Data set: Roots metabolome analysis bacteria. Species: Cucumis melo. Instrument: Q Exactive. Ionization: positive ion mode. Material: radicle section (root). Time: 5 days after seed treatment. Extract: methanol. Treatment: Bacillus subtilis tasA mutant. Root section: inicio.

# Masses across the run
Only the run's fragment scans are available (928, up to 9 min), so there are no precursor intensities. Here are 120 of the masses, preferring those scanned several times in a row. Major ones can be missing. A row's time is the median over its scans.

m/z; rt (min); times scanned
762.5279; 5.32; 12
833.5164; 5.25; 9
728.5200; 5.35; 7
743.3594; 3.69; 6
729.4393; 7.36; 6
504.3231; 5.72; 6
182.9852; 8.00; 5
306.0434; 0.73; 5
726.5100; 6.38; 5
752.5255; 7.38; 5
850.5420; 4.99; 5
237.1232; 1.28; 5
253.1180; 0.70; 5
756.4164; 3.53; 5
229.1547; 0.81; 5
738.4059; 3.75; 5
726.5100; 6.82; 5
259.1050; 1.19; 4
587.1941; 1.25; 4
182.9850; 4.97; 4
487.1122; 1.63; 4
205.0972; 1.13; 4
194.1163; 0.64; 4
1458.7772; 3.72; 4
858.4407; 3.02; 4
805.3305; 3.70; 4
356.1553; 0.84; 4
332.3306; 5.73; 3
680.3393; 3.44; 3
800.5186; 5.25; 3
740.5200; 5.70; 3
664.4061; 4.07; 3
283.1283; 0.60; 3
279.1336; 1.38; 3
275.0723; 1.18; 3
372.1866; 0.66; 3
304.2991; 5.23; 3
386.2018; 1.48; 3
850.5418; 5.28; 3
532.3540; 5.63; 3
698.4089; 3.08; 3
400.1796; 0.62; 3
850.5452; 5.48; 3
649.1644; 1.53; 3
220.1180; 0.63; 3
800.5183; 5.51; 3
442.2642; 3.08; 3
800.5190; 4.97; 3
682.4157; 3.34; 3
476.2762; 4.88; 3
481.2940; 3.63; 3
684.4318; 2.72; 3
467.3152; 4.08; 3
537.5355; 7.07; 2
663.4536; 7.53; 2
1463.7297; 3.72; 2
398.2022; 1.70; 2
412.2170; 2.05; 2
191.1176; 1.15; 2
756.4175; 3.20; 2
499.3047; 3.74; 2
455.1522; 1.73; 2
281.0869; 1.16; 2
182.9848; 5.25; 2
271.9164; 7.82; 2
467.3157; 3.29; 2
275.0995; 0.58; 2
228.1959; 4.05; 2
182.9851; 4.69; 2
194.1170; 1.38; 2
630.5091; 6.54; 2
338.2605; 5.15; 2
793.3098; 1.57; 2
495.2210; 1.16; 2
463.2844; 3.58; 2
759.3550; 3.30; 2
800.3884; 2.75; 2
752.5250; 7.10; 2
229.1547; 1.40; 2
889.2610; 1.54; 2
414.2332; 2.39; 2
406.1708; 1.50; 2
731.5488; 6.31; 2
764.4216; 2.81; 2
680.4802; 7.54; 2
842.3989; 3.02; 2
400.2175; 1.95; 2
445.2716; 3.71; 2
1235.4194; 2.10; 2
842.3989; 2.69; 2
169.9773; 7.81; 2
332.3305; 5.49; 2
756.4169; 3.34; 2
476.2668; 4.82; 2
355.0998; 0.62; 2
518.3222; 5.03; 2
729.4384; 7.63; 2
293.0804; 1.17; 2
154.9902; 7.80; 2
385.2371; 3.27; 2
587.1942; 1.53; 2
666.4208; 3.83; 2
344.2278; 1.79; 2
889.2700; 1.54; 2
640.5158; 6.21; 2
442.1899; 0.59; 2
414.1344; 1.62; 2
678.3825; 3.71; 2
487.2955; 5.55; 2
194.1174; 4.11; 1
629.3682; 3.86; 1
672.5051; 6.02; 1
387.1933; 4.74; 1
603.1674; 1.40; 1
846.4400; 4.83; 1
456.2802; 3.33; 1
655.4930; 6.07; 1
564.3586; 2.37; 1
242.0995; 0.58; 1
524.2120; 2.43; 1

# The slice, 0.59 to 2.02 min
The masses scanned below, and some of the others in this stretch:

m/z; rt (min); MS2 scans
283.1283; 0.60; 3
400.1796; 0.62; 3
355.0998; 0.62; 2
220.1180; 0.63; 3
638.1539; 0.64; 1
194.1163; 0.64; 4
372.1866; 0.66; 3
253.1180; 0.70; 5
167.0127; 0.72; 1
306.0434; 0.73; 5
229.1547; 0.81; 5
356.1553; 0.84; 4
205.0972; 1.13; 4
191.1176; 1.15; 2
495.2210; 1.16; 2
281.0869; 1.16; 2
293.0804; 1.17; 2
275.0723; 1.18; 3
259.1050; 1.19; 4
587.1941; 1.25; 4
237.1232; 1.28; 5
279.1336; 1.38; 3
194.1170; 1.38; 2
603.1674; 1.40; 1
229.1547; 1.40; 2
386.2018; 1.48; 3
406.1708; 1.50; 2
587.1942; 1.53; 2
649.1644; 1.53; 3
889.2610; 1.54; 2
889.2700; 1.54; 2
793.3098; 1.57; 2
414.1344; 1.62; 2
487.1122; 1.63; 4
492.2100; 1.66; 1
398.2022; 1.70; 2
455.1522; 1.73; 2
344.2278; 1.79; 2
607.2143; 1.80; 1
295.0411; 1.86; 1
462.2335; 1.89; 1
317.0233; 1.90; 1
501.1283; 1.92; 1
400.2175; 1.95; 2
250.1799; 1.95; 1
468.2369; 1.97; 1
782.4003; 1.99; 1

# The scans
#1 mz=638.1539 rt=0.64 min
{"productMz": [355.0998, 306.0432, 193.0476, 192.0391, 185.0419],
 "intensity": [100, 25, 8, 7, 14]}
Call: Formula candidates: C22H33NNaO19+ 0.38. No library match.

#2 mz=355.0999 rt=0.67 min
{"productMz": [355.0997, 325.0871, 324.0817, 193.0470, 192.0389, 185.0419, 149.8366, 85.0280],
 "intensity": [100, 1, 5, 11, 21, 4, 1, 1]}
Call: [M+Na]+ of C14H20O9; a weak lead is Leonuriside A, COc1cc(O)cc(OC)c1OC1OC(CO)C(O)C(O)C1O or something close to it. Likely class: Organooxygen compounds.
Peak formulas, by exact mass:
m/z 85.0280 C4H5O2+
m/z 185.0419 C6H10NaO5+
m/z 192.0389 C8H9NaO4+•
m/z 193.0470 C8H10NaO4+
m/z 324.0817 C13H17NaO8+•
m/z 355.0997 C14H20NaO9+ (precursor)
Candidates for C14H20O9 [M+Na]+, with the chance of each:
Leonuriside A, COc1cc(O)cc(OC)c1OC1OC(CO)C(O)C(O)C1O 32%
Koaburaside, COc1cc(OC2OC(CO)C(O)C(O)C2O)cc(OC)c1O 16%
something else 52%

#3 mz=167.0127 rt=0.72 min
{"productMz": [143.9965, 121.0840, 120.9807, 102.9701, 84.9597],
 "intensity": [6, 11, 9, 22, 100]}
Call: Reads as inorganic or metal-containing ion.

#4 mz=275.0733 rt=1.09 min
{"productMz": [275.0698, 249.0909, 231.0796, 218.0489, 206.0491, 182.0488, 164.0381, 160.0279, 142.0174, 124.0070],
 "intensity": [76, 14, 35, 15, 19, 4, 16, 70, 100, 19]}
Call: Likely calcium adduct ion: CaC15H13N3+.

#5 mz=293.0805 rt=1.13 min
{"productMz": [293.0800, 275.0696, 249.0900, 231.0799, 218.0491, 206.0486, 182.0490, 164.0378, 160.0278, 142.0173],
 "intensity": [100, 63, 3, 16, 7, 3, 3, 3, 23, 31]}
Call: Likely calcium adduct ion: CaC12H17N2O4+.

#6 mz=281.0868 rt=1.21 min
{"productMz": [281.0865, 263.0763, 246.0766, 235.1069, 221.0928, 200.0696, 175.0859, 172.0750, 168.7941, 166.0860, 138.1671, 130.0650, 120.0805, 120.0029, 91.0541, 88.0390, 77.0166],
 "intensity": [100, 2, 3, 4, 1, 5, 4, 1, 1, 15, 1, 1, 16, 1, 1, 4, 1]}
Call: Precursor loses H2O to 263.0763. By mass alone: 88.0390 C3H6NO2+. Formula candidates: C11H13N4O5+ 0.48. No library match.

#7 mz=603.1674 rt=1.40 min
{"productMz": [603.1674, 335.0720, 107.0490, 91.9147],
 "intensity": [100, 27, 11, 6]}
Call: Composition C27H32NaO14+; not identified further.

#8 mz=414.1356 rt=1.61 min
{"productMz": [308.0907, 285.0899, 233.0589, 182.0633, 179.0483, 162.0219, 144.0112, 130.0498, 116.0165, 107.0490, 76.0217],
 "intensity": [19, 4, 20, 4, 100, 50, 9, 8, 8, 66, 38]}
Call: By mass alone: 130.0498 C5H8NO3+, 107.0490 C7H7O+. Formula candidates: C22H24NO5S+ 0.21. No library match.

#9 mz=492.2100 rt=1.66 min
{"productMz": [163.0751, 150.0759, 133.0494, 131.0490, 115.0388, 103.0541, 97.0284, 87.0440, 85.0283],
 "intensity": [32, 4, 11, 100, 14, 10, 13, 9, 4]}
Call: Likely formula C21H30O12 ([M+NH4]+, ion C21H34NO12+).
Peak formulas, by exact mass:
m/z 85.0283 C4H5O2+
m/z 87.0440 C4H7O2+
m/z 97.0284 C5H5O2+
m/z 103.0541 C8H7+
m/z 115.0388 C5H7O3+
m/z 131.0490 C9H7O+
m/z 133.0494 C5H9O4+
m/z 150.0759 C5H12NO4+
m/z 163.0751 C10H11O2+
Candidates for C21H30O12 [M+NH4]+, with the chance of each:
COc1cc(C=CCO)ccc1OC1OC(CO)C(O)C(OC2OCC(O)(CO)C2O)C1O 6%
COc1cc(C=CCOC2OC(COC3OCC(O)(CO)C3O)C(O)C(O)C2O)ccc1O 4%
COc1cc(C=CCO)ccc1OC1OC(COC2OCC(O)(CO)C2O)C(O)C(O)C1O 4%
something else 86%

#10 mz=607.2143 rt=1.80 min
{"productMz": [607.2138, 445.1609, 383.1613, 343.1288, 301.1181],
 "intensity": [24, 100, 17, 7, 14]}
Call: Precursor loses C6H10O5 to 445.1609. Formula candidates: C28H35N2O13+ 0.10. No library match.

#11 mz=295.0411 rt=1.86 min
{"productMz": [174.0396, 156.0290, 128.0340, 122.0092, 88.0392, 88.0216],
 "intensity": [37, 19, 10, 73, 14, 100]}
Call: Ion formula probably C9H15N2O5S2+. This ion alone may not settle the call.
Peak formulas, by exact mass:
m/z 88.0216 C3H6NS+
m/z 88.0392 C3H6NO2+
m/z 128.0340 C5H6NO3+
m/z 156.0290 C6H6NO4+

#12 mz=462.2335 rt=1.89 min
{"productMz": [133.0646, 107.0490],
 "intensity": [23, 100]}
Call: Ion formula probably C21H36NO10+.
Peak formulas, by exact mass:
m/z 107.0490 C7H7O+
m/z 133.0646 C9H9O+

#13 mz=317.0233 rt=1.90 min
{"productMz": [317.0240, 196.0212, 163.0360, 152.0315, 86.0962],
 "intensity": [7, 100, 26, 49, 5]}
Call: Ion formula probably C9H14N2NaO5S2+. Likely class: Carboxylic acids and derivatives.
Peak formulas, by exact mass:
m/z 86.0962 C5H12N+
m/z 152.0315 C5H7NNaO3+
m/z 196.0212 C6H7NNaO5+
m/z 317.0240 C9H14N2NaO5S2+ (precursor)

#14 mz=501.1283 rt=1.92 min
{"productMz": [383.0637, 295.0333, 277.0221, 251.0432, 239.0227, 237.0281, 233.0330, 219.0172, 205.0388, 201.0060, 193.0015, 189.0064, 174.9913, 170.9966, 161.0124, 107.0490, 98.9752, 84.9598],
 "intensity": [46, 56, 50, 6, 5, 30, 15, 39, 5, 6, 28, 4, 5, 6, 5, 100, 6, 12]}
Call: Reads as metal adduct ion.

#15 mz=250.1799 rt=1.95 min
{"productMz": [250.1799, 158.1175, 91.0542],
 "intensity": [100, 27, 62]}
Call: Likely formula C15H23NO2 ([M+H]+, ion C15H24NO2+).
Peak formulas, by exact mass:
m/z 91.0542 C7H7+
m/z 158.1175 C8H16NO2+ (loss of C7H8)
m/z 250.1799 C15H24NO2+ (precursor)
Candidates for C15H23NO2 [M+H]+, with the chance of each:
1-phenylmethoxy-3-piperidin-1-ylpropan-2-ol, OC(COCc1ccccc1)CN1CCCCC1 22%
[1-(2-phenylmethoxyethyl)piperidin-4-yl]methanol, OCC1CCN(CCOCc2ccccc2)CC1 6%
something else 72%

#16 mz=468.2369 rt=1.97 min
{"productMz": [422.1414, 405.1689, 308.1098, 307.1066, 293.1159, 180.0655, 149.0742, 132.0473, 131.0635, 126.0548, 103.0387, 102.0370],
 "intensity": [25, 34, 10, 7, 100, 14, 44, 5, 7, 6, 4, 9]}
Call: By mass alone: 126.0548 C6H8NO2+. Formula candidates: C19H38N3O8S+ 0.49. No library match.

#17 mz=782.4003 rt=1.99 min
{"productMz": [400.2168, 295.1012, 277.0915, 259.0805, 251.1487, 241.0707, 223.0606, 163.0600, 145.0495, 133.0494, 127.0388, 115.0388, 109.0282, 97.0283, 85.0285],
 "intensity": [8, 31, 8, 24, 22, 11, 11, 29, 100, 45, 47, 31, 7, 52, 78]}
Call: Likely formula C16H30O10 ([2M+NH4]+, ion C32H64NO20+). Likely class: Fatty Acyls. This ion alone may not settle the call.
Peak formulas, by exact mass:
m/z 85.0285 C4H5O2+
m/z 97.0283 C5H5O2+
m/z 109.0282 C6H5O2+
m/z 115.0388 C5H7O3+
m/z 127.0388 C6H7O3+
m/z 133.0494 C5H9O4+
m/z 145.0495 C6H9O4+
m/z 163.0600 C6H11O5+
m/z 223.0606 C11H11O5+
m/z 241.0707 C11H13O6+
m/z 251.1487 C11H23O6+
m/z 259.0805 C11H15O7+
m/z 277.0915 C11H17O8+
m/z 295.1012 C11H19O9+
m/z 400.2168 C16H34NO10+

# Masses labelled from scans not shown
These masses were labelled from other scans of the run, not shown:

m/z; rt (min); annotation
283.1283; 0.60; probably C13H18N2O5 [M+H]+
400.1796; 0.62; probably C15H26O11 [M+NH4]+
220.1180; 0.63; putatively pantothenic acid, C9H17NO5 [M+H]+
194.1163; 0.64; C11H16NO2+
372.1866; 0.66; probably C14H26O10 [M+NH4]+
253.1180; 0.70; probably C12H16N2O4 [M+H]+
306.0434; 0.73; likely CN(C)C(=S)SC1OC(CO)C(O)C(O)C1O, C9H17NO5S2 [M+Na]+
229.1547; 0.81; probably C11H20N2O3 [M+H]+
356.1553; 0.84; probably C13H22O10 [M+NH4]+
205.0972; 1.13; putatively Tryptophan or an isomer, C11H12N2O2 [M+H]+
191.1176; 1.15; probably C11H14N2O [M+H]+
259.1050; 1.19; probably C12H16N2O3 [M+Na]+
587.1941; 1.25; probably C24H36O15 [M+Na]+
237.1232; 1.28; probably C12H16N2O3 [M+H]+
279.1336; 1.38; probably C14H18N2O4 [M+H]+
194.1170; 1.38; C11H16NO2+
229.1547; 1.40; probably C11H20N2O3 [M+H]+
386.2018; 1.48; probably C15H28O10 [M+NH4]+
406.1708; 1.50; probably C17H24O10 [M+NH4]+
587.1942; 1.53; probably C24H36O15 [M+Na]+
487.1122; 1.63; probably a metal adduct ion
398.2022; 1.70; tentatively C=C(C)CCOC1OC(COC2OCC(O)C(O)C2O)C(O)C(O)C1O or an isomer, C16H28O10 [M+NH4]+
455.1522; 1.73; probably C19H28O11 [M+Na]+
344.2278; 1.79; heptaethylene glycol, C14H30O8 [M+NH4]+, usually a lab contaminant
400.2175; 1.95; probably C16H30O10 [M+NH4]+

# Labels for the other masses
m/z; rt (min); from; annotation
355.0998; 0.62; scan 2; tentatively Leonuriside A or an isomer, C14H20O9 [M+Na]+
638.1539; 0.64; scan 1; unlabelled
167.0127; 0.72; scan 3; probably an inorganic or metal-containing ion
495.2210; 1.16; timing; probably [2M+Na]+ of the molecule that gives 259.1050 (C12H16N2O3)
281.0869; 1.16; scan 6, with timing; probably [M+2Na-H]+ of the molecule that gives 259.1050 (C12H16N2O3)
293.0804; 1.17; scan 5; probably a calcium adduct ion
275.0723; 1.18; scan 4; probably a calcium adduct ion
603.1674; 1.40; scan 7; probably C27H32NaO14+
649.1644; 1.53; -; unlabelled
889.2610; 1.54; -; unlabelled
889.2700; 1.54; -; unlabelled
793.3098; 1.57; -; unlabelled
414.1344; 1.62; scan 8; unlabelled
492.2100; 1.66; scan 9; probably C21H30O12 [M+NH4]+
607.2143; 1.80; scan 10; unlabelled
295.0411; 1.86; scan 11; tentatively C9H15N2O5S2+
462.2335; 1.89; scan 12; tentatively C21H36NO10+
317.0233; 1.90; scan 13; tentatively C9H14N2NaO5S2+
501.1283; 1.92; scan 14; probably a metal adduct ion
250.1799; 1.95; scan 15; probably C15H23NO2 [M+H]+
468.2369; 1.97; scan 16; unlabelled
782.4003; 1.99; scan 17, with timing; probably [2M+NH4]+ of the molecule that gives 400.2175 (C16H30O10)

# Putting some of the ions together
- At 1.19 min, 3 masses probably come from one molecule, C12H16N2O3: 259.1050 [M+Na]+, 281.0869 [M+2Na-H]+ and 495.2210 [2M+Na]+.
- At 1.95 min, 2 masses probably come from one molecule, C16H30O10: 400.2175 [M+NH4]+ and 782.4003 [2M+NH4]+.